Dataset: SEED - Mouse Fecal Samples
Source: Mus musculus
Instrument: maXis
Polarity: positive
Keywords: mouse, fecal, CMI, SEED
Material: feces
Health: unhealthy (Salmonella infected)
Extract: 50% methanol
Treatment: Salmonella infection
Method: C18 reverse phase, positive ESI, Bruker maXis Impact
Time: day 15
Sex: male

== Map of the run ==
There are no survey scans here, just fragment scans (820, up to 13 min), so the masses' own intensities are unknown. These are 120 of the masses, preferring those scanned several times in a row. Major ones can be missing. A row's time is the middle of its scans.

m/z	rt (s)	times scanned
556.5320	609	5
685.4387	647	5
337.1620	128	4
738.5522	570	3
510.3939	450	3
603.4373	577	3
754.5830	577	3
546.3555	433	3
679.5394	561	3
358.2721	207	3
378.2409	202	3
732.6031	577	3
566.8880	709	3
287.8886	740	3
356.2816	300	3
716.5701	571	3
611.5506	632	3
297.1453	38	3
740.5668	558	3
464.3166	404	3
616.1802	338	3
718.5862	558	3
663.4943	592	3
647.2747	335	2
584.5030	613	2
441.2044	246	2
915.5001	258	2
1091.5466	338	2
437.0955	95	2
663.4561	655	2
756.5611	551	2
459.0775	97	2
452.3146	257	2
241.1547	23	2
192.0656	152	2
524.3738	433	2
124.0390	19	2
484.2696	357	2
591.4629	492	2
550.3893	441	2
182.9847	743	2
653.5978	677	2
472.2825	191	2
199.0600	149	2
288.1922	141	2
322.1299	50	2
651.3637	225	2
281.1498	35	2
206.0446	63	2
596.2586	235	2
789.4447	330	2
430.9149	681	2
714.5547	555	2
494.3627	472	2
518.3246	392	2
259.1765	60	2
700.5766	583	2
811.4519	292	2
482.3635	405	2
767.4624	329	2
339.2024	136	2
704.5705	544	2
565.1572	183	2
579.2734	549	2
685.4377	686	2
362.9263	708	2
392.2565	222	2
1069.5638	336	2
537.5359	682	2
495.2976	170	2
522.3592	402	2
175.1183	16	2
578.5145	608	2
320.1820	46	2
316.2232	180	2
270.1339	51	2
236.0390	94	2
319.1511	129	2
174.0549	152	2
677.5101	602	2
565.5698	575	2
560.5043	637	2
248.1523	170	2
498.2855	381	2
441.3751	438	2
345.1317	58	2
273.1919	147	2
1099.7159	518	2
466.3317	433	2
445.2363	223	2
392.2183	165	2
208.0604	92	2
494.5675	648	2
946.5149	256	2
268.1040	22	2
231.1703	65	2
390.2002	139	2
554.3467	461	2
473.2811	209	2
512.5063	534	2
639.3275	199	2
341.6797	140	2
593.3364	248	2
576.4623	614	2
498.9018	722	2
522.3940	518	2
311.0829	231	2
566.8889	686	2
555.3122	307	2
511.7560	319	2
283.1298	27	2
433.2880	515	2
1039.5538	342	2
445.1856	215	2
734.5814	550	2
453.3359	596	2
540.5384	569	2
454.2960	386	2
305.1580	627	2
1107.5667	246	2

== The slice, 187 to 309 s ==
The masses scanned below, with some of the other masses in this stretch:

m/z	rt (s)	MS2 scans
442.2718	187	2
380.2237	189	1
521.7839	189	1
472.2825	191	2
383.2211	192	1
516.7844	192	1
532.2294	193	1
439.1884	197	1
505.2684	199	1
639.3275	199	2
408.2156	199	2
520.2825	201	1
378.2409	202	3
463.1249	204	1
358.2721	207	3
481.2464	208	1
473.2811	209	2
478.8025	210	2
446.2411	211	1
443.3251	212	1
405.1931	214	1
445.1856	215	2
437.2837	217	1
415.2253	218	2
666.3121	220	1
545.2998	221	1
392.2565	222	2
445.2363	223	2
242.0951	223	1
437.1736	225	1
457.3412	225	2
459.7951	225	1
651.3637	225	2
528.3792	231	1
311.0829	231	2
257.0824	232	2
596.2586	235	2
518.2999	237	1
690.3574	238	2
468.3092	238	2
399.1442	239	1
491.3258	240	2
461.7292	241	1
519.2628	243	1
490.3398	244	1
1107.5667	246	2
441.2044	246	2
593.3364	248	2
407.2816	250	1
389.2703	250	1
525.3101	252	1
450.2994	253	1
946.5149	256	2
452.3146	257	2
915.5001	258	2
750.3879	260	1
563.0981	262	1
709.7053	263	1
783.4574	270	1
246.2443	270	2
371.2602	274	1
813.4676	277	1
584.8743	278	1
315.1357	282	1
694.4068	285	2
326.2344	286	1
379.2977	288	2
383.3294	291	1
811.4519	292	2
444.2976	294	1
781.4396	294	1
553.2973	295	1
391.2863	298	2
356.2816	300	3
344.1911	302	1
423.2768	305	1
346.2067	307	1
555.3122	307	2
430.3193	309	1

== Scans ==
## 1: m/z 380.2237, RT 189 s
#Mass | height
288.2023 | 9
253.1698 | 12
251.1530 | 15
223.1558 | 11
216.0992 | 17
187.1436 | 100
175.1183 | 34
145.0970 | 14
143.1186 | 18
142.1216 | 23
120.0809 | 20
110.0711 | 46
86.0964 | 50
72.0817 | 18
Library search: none. No confident formula. Small ions: 145.0970 C6H13N2O2+, 143.1186 C7H15N2O+, 120.0809 C8H10N+, 110.0711 C5H8N3+, 86.0964 C5H12N+, 72.0817 C4H10N+. Commonly read as 120.0809 (phenylalanine immonium), 110.0711 (histidine immonium), 86.0964 (leucine or isoleucine immonium), though other structures fit.

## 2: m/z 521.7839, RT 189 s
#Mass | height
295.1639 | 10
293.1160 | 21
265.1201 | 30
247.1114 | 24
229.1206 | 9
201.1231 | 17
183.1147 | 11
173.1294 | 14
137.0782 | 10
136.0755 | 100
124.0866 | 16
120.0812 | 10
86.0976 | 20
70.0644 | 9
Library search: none. No confident formula. Small ions: 173.1294 C8H17N2O2+, 124.0866 C6H10N3+, 120.0812 C8H10N+.

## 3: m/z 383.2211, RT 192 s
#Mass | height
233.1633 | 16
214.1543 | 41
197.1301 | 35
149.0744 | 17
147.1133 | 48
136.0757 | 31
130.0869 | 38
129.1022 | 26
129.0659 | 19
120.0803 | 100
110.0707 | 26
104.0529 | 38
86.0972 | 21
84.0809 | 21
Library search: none. No confident formula. Small ions: 147.1133 C6H15N2O2+, 130.0869 C6H12NO2+, 129.0659 C5H9N2O2+, 86.0972 C5H12N+, 84.0809 C5H10N+. Commonly read as 86.0972 (leucine or isoleucine immonium), 84.0809 (lysine or pipecolate immonium), though other structures fit.

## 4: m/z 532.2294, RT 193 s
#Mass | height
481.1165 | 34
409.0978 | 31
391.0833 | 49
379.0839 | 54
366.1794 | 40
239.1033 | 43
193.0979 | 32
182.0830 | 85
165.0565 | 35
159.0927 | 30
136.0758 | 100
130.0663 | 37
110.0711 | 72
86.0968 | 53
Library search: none. No confident formula. Small ions: 159.0927 C10H11N2+, 130.0663 C9H8N+, 110.0711 C5H8N3+, 86.0968 C5H12N+. Commonly read as 159.0927 (tryptophan immonium), 130.0663 (indole methylene), 110.0711 (histidine immonium), though other structures fit.

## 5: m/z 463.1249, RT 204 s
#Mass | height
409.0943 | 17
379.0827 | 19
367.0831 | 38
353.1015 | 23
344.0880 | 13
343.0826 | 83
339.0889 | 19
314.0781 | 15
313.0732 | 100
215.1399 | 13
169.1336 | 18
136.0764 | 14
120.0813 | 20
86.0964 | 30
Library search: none. No confident formula. Small ions: 136.0764 C8H10NO+, 120.0813 C8H10N+, 86.0964 C5H12N+. Commonly read as 120.0813 (phenylalanine immonium), 86.0964 (leucine or isoleucine immonium), though other structures fit.

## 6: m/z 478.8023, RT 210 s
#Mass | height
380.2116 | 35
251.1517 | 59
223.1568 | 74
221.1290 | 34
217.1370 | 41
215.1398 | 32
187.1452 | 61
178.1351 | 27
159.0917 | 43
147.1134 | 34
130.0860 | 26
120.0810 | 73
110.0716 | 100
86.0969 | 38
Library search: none. No confident formula. Small ions: 159.0917 C10H11N2+, 147.1134 C6H15N2O2+, 120.0810 C8H10N+, 110.0716 C5H8N3+, 86.0969 C5H12N+. Commonly read as 159.0917 (tryptophan immonium), 120.0810 (phenylalanine immonium), 110.0716 (histidine immonium), though other structures fit.

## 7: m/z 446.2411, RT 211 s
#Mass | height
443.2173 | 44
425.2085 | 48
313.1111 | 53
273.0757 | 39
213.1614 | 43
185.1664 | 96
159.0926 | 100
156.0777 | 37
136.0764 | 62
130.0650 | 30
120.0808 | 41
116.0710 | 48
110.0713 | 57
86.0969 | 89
Ion formula probably C22H32N5O5+. A better scan would help confirm this. (p = 0.54).
Fragment ions:
- m/z 86.0969 C5H12N+
- m/z 110.0713 C5H8N3+
- m/z 116.0710 C5H10NO2+
- m/z 120.0808 C8H10N+
- m/z 130.0650 C9H8N+
- m/z 136.0764 C8H10NO+
- m/z 156.0777 C6H10N3O2+
- m/z 159.0926 C10H11N2+
- m/z 185.1664 C10H21N2O+
- m/z 213.1614 C11H21N2O2+

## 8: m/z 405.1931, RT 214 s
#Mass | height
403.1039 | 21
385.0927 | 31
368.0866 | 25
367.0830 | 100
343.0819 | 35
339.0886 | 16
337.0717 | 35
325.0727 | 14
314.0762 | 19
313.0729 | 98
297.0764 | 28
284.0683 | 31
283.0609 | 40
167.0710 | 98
Likely formula C22H28O7 ([M+H]+, ion C22H29O7+). Some main peaks are unassigned, so the spectrum may be mixed.

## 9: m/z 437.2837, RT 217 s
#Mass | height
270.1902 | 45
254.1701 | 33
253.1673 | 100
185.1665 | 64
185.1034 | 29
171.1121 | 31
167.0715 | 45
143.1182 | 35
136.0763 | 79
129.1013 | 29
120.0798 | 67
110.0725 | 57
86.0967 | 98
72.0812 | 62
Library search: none. No confident formula. Small ions: 167.0715 C9H11O3+, 143.1182 C7H15N2O+, 136.0763 C8H10NO+, 86.0967 C5H12N+, 72.0812 C4H10N+. Commonly read as 136.0763 (tyrosine immonium), 86.0967 (leucine or isoleucine immonium), though other structures fit.

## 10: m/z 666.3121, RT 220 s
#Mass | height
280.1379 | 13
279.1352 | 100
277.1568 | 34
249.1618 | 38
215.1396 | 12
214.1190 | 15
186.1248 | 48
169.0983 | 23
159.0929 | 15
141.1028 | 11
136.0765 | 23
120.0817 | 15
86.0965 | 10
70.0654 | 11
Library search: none. No confident formula. Small ions: 141.1028 C7H13N2O+, 136.0765 C8H10NO+, 120.0817 C8H10N+, 86.0965 C5H12N+, 70.0654 C4H8N+. Commonly read as 136.0765 (tyrosine immonium), 120.0817 (phenylalanine immonium), though other structures fit.

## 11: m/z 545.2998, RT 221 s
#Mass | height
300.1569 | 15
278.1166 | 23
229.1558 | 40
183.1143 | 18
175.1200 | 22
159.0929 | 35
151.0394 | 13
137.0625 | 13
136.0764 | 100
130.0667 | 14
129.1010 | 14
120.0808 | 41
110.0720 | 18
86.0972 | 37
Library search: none. No confident formula. Small ions: 159.0929 C10H11N2+, 136.0764 C8H10NO+, 120.0808 C8H10N+, 86.0972 C5H12N+. Commonly read as 159.0929 (tryptophan immonium), 136.0764 (tyrosine immonium), 120.0808 (phenylalanine immonium), though other structures fit.

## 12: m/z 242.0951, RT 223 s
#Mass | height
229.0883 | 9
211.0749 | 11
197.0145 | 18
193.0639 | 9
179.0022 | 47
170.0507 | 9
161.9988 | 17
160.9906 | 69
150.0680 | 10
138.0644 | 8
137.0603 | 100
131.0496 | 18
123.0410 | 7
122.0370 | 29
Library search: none. No confident formula.

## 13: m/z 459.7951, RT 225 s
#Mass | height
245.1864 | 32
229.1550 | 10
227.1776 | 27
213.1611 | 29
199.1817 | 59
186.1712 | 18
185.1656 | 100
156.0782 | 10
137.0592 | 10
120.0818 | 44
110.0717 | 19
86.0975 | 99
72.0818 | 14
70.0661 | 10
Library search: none. No confident formula. Small ions: 120.0818 C8H10N+, 110.0717 C5H8N3+, 86.0975 C5H12N+, 72.0818 C4H10N+, 70.0661 C4H8N+. Commonly read as 120.0818 (phenylalanine immonium), 110.0717 (histidine immonium), 86.0975 (leucine or isoleucine immonium), though other structures fit.

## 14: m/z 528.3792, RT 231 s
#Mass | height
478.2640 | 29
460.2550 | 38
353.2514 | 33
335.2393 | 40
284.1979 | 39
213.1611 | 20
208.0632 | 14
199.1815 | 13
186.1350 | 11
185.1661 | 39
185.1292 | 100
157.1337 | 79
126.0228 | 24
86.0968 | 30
Ion formula probably C26H50N5O6+. (p = 0.54).
Structure candidates for C26H49N5O6 [M+H]+, most likely first:
- CC(C)CC(N)C(=O)NC(C(=O)NC(C)C(=O)NC(CC(C)C)C(=O)NC(CC(C)C)C(=O)O)C(C)C, p=15%
- not listed, p=85%
Fragment ions:
- m/z 86.0968 C5H12N+
- m/z 157.1337 C8H17N2O+
- m/z 185.1292 C9H17N2O2+
- m/z 185.1661 C10H21N2O+
- m/z 199.1815 C11H23N2O+
- m/z 208.0632 C11H6N5+
- m/z 213.1611 C11H21N2O2+
- m/z 284.1979 C14H26N3O3+

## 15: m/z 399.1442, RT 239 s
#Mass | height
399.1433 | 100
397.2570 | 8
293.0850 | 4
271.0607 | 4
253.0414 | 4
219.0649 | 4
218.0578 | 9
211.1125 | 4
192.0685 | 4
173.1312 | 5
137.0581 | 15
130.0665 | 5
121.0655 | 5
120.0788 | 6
Ion formula probably C20H24NaO7+. (p = 0.78).
Fragment ions:
- m/z 121.0655 C8H9O+
- m/z 137.0581 C6H10NaO2+
- m/z 211.1125 C15H15O+
- m/z 218.0578 C12H10O4+•
- m/z 219.0649 C12H11O4+
- m/z 271.0607 C15H11O5+
- m/z 399.1433 C20H24NaO7+ precursor

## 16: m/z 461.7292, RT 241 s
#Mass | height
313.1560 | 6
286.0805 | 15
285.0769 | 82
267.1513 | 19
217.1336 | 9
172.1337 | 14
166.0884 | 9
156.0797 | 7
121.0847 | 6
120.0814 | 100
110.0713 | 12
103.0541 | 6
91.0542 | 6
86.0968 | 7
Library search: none. No confident formula. Small ions: 120.0814 C8H10N+, 110.0713 C5H8N3+, 103.0541 C8H7+, 91.0542 C7H7+, 86.0968 C5H12N+. Commonly read as 120.0814 (phenylalanine immonium), though other structures fit.

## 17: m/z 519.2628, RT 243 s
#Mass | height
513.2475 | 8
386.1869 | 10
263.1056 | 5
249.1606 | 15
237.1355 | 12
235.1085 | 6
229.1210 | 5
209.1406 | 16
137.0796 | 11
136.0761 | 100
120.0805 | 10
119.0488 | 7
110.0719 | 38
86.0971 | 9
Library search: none. No confident formula. Small ions: 136.0761 C8H10NO+, 120.0805 C8H10N+, 86.0971 C5H12N+. Commonly read as 136.0761 (tyrosine immonium), though other structures fit.

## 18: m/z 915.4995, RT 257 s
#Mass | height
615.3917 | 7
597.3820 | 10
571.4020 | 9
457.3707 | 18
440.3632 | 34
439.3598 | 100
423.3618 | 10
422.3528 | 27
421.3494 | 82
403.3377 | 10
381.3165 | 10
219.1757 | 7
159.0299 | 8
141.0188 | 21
Likely formula C46H74O18 ([M+H]+, ion C46H75O18+). (p = 0.98).
Fragment ions:
- m/z 141.0188 C6H5O4+
- m/z 159.0299 C6H7O5+
- m/z 219.1757 C15H23O+
- m/z 381.3165 C27H41O+
- m/z 403.3377 C30H43+
- m/z 421.3494 C30H45O+
- m/z 423.3618 C30H47O+
- m/z 439.3598 C30H47O2+
- m/z 457.3707 C30H49O3+
- m/z 571.4020 C35H55O6+
- m/z 597.3820 C36H53O7+
- m/z 615.3917 C36H55O8+

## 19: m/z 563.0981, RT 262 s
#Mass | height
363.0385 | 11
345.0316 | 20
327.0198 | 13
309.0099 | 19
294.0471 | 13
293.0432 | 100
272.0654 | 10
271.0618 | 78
Ion formula C30H20NaO10+; adduct and structure open. (p = 0.99). Likely class: Isoflavonoids.
Fragment ions:
- m/z 271.0618 C15H11O5+
- m/z 293.0432 C15H10NaO5+

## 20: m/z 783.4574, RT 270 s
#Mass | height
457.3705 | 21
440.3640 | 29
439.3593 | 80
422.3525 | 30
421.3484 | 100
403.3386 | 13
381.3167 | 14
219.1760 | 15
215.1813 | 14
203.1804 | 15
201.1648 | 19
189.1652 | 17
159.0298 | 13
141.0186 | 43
Likely formula C41H66O14 ([M+H]+, ion C41H67O14+). (p = 0.95).
Fragment ions:
- m/z 141.0186 C6H5O4+
- m/z 159.0298 C6H7O5+
- m/z 189.1652 C14H21+
- m/z 201.1648 C15H21+
- m/z 203.1804 C15H23+
- m/z 219.1760 C15H23O+
- m/z 381.3167 C27H41O+
- m/z 403.3386 C30H43+
- m/z 421.3484 C30H45O+
- m/z 439.3593 C30H47O2+
- m/z 457.3705 C30H49O3+

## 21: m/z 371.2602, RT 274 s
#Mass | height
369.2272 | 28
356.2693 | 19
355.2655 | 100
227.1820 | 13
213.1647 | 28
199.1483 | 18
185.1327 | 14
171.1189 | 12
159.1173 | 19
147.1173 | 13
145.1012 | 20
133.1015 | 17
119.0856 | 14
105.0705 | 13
Level 3: related to the [M+H-2H2O]+ ion of Cygnocholic acid, CC(CCC(=O)O)C1CC(O)C2C3C(O)CC4CC(O)CCC4(C)C3CCC12C, with -H2 (-2.0157 Da). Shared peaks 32, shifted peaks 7. Ion formula C24H35O3+. Treat the relationship as a lead only.
Fragment ions:
- m/z 105.0705 C8H9+
- m/z 119.0856 C9H11+
- m/z 133.1015 C10H13+
- m/z 145.1012 C11H13+
- m/z 147.1173 C11H15+
- m/z 159.1173 C12H15+
- m/z 185.1327 C14H17+
- m/z 199.1483 C15H19+
- m/z 213.1647 C16H21+

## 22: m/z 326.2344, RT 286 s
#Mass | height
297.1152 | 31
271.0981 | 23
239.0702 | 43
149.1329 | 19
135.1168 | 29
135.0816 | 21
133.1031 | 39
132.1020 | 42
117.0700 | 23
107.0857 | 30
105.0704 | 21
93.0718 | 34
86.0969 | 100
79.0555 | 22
Ion formula C18H32NO4+; adduct and structure open. (p = 1.00). Likely class: Carboxylic acids and derivatives.
Structure candidates for C18H31NO4 [M+H]+, most likely first:
- N-<9,10-dihydrojasmonoyl>-(S)-isoleucine, CCCCCC1C(=O)CCC1CC(=O)NC(C(=O)O)C(C)CC, p=21%
- not listed, p=79%
Fragment ions:
- m/z 79.0555 C6H7+
- m/z 86.0969 C5H12N+
- m/z 105.0704 C8H9+
- m/z 107.0857 C8H11+
- m/z 117.0700 C9H9+
- m/z 132.1020 C6H14NO2+
- m/z 135.0816 C9H11O+
- m/z 135.1168 C10H15+
- m/z 149.1329 C11H17+

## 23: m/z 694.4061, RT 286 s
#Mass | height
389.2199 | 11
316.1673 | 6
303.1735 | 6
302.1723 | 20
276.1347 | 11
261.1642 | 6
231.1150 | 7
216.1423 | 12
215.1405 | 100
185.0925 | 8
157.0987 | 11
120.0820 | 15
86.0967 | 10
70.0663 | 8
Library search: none. No confident formula. Small ions: 86.0967 C5H12N+.

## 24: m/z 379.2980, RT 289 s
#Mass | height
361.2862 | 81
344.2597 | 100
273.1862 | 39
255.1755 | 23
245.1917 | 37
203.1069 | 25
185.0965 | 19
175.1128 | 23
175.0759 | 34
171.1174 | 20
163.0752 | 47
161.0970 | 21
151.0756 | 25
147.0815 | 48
Ion formula probably C22H39N2O3+. (p = 0.54).
Fragment ions:
- m/z 147.0815 C10H11O+
- m/z 151.0756 C9H11O2+
- m/z 161.0970 C11H13O+
- m/z 163.0752 C10H11O2+
- m/z 171.1174 C13H15+
- m/z 175.0759 C11H11O2+
- m/z 175.1128 C12H15O+
- m/z 185.0965 C13H13O+
- m/z 203.1069 C13H15O2+
- m/z 245.1917 C17H25O+
- m/z 344.2597 C22H34NO2+
- m/z 361.2862 C22H37N2O2+

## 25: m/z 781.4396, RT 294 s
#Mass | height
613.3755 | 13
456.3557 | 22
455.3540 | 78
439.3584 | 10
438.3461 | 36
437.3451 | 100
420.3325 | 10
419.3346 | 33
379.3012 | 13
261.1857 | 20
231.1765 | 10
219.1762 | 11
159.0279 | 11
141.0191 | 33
Likely formula C41H64O14 ([M+H]+, ion C41H65O14+). (p = 0.93).
Fragment ions:
- m/z 141.0191 C6H5O4+
- m/z 261.1857 C17H25O2+
- m/z 379.3012 C27H39O+
- m/z 437.3451 C30H45O2+
- m/z 439.3584 C30H47O2+
- m/z 455.3540 C30H47O3+
- m/z 613.3755 C36H53O8+

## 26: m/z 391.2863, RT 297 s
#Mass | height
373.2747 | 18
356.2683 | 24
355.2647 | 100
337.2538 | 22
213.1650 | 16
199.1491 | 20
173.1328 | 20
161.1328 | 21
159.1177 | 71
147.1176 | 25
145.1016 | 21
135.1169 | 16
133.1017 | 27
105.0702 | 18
Ion formula C24H39O4+; adduct and structure open. (p = 1.00). Likely class: Steroids and steroid derivatives.
Fragment ions:
- m/z 105.0702 C8H9+
- m/z 133.1017 C10H13+
- m/z 135.1169 C10H15+
- m/z 145.1016 C11H13+
- m/z 147.1176 C11H15+
- m/z 159.1177 C12H15+
- m/z 161.1328 C12H17+
- m/z 173.1328 C13H17+
- m/z 199.1491 C15H19+
- m/z 213.1650 C16H21+
- m/z 337.2538 C24H33O+
- m/z 355.2647 C24H35O2+
- m/z 373.2747 C24H37O3+

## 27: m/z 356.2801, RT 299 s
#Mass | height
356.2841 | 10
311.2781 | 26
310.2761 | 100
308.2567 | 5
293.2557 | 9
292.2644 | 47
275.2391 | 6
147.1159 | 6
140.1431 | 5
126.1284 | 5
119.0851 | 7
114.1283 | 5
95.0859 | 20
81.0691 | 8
Likely formula C20H37NO4 ([M+H]+, ion C20H38NO4+). (p = 0.92).
Structure candidates for C20H37NO4 [M+H]+, most likely first:
- NC(CCCCCCCCC=CCCCCCCCC(=O)O)C(=O)O (in silico), p=15%
- 18-(carboxymethylamino)octadec-9-enoic acid, O=C(O)CCCCCCCC=CCCCCCCCCNCC(=O)O, p=11%
- not listed, p=74%
Fragment ions:
- m/z 95.0859 C7H11+
- m/z 114.1283 C7H16N+
- m/z 119.0851 C9H11+
- m/z 126.1284 C8H16N+
- m/z 140.1431 C9H18N+
- m/z 275.2391 C19H31O+
- m/z 292.2644 C19H34NO+
- m/z 310.2761 C19H36NO2+
- m/z 356.2841 C20H38NO4+ precursor

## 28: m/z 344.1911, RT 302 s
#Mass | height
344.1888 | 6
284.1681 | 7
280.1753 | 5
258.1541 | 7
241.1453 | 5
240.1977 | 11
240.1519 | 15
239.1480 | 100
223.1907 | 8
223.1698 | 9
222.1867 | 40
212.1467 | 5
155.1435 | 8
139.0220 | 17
Ion formula probably C17H30NO4S+. (p = 0.57).
Fragment ions:
- m/z 139.0220 C7H7OS+
- m/z 155.1435 C10H19O+
- m/z 212.1467 C12H22NS+
- m/z 222.1867 C14H24NO+
- m/z 223.1698 C14H23O2+
- m/z 239.1480 C14H23OS+
- m/z 240.1977 C14H26NO2+
- m/z 241.1453 C13H21O4+
- m/z 258.1541 C13H24NO2S+
- m/z 284.1681 C15H26NO2S+
- m/z 344.1888 C17H30NO4S+ precursor

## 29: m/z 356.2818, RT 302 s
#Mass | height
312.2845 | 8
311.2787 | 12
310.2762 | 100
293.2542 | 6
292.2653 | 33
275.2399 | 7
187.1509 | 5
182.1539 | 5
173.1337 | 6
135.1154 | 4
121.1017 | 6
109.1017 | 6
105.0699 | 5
Likely formula C20H37NO4 ([M+H]+, ion C20H38NO4+). (p = 0.91).
Structure candidates for C20H37NO4 [M+H]+, most likely first:
- NC(CCCCCCCCC=CCCCCCCCC(=O)O)C(=O)O (in silico), p=15%
- 18-(carboxymethylamino)octadec-9-enoic acid, O=C(O)CCCCCCCC=CCCCCCCCCNCC(=O)O, p=11%
- not listed, p=74%
Fragment ions:
- m/z 105.0699 C8H9+
- m/z 109.1017 C8H13+
- m/z 121.1017 C9H13+
- m/z 173.1337 C13H17+
- m/z 182.1539 C11H20NO+
- m/z 292.2653 C19H34NO+
- m/z 310.2762 C19H36NO2+

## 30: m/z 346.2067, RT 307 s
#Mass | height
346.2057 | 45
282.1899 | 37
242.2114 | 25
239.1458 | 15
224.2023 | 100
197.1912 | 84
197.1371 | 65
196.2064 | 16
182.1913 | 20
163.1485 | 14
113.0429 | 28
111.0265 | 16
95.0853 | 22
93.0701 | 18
Ion formula probably C17H32NO4S+. (p = 0.53).
Fragment ions:
- m/z 93.0701 C7H9+
- m/z 95.0853 C7H11+
- m/z 111.0265 C6H7S+
- m/z 113.0429 C6H9S+
- m/z 163.1485 C12H19+
- m/z 182.1913 C12H24N+
- m/z 196.2064 C13H26N+
- m/z 197.1371 C12H21S+
- m/z 197.1912 C13H25O+
- m/z 224.2023 C14H26NO+
- m/z 242.2114 C14H28NO2+
- m/z 282.1899 C16H28NOS+
- m/z 346.2057 C17H32NO4S+ precursor

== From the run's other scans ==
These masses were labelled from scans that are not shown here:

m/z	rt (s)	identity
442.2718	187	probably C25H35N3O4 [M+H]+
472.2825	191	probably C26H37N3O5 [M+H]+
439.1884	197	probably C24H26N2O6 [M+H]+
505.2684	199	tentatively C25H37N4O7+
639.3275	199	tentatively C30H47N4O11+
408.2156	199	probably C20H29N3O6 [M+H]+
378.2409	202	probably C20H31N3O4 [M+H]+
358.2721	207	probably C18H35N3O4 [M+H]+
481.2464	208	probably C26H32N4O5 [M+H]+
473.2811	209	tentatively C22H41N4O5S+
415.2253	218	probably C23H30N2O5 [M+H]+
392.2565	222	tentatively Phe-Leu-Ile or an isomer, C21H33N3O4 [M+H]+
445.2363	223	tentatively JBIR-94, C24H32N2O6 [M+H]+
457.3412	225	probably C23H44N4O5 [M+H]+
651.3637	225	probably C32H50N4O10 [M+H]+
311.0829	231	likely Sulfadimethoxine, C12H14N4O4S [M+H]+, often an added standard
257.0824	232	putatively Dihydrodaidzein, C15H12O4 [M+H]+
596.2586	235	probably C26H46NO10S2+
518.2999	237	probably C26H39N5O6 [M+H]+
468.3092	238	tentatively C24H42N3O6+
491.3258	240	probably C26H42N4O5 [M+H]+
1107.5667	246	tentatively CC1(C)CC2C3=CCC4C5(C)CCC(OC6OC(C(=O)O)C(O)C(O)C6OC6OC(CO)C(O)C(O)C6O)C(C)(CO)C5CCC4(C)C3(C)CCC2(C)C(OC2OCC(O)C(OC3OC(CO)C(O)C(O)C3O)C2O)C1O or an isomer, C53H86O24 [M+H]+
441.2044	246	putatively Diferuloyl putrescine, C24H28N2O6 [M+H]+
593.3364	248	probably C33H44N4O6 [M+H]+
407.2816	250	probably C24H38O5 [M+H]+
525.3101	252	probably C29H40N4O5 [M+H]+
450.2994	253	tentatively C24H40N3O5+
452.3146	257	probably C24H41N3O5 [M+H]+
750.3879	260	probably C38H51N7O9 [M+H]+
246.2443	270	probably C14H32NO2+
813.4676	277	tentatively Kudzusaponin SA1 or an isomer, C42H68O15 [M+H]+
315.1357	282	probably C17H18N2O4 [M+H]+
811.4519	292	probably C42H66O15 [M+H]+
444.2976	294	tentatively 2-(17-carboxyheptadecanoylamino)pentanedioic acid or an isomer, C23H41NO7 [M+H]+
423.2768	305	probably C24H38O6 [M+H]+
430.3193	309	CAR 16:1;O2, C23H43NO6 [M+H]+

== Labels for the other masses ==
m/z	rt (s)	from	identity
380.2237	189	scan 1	not assigned
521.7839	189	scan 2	not assigned
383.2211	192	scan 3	not assigned
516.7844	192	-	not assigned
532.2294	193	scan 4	not assigned
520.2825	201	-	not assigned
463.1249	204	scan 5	not assigned
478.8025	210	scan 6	not assigned
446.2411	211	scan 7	tentatively C22H32N5O5+
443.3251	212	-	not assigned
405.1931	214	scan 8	probably C22H28O7 [M+H]+ (the spectrum may be mixed)
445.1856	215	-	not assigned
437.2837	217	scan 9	not assigned
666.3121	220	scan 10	not assigned
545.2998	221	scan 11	not assigned
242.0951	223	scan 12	not assigned
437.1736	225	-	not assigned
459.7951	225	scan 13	not assigned
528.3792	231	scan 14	tentatively C26H50N5O6+
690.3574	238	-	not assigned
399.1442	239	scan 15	tentatively C20H24NaO7+
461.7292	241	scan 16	not assigned
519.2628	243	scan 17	not assigned
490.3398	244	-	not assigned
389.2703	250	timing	probably [M+H-H2O]+ of the molecule that gives 407.2816 (C24H38O5)
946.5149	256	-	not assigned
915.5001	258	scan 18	probably C46H74O18 [M+H]+
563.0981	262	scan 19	C30H20NaO10+
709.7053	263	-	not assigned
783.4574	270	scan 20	probably C41H66O14 [M+H]+
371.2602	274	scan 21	C24H35O3+
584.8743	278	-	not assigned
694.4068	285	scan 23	not assigned
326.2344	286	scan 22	C18H32NO4+
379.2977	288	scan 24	tentatively C22H39N2O3+
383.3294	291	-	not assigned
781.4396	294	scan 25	probably C41H64O14 [M+H]+
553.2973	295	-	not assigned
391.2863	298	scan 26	C24H39O4+
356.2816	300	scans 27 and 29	probably C20H37NO4 [M+H]+
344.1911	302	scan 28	tentatively C17H30NO4S+
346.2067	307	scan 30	tentatively C17H32NO4S+
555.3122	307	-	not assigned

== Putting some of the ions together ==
- At 250 s, 2 masses probably come from one molecule, C24H38O5: 407.2816 [M+H]+ and 389.2703 [M+H-H2O]+.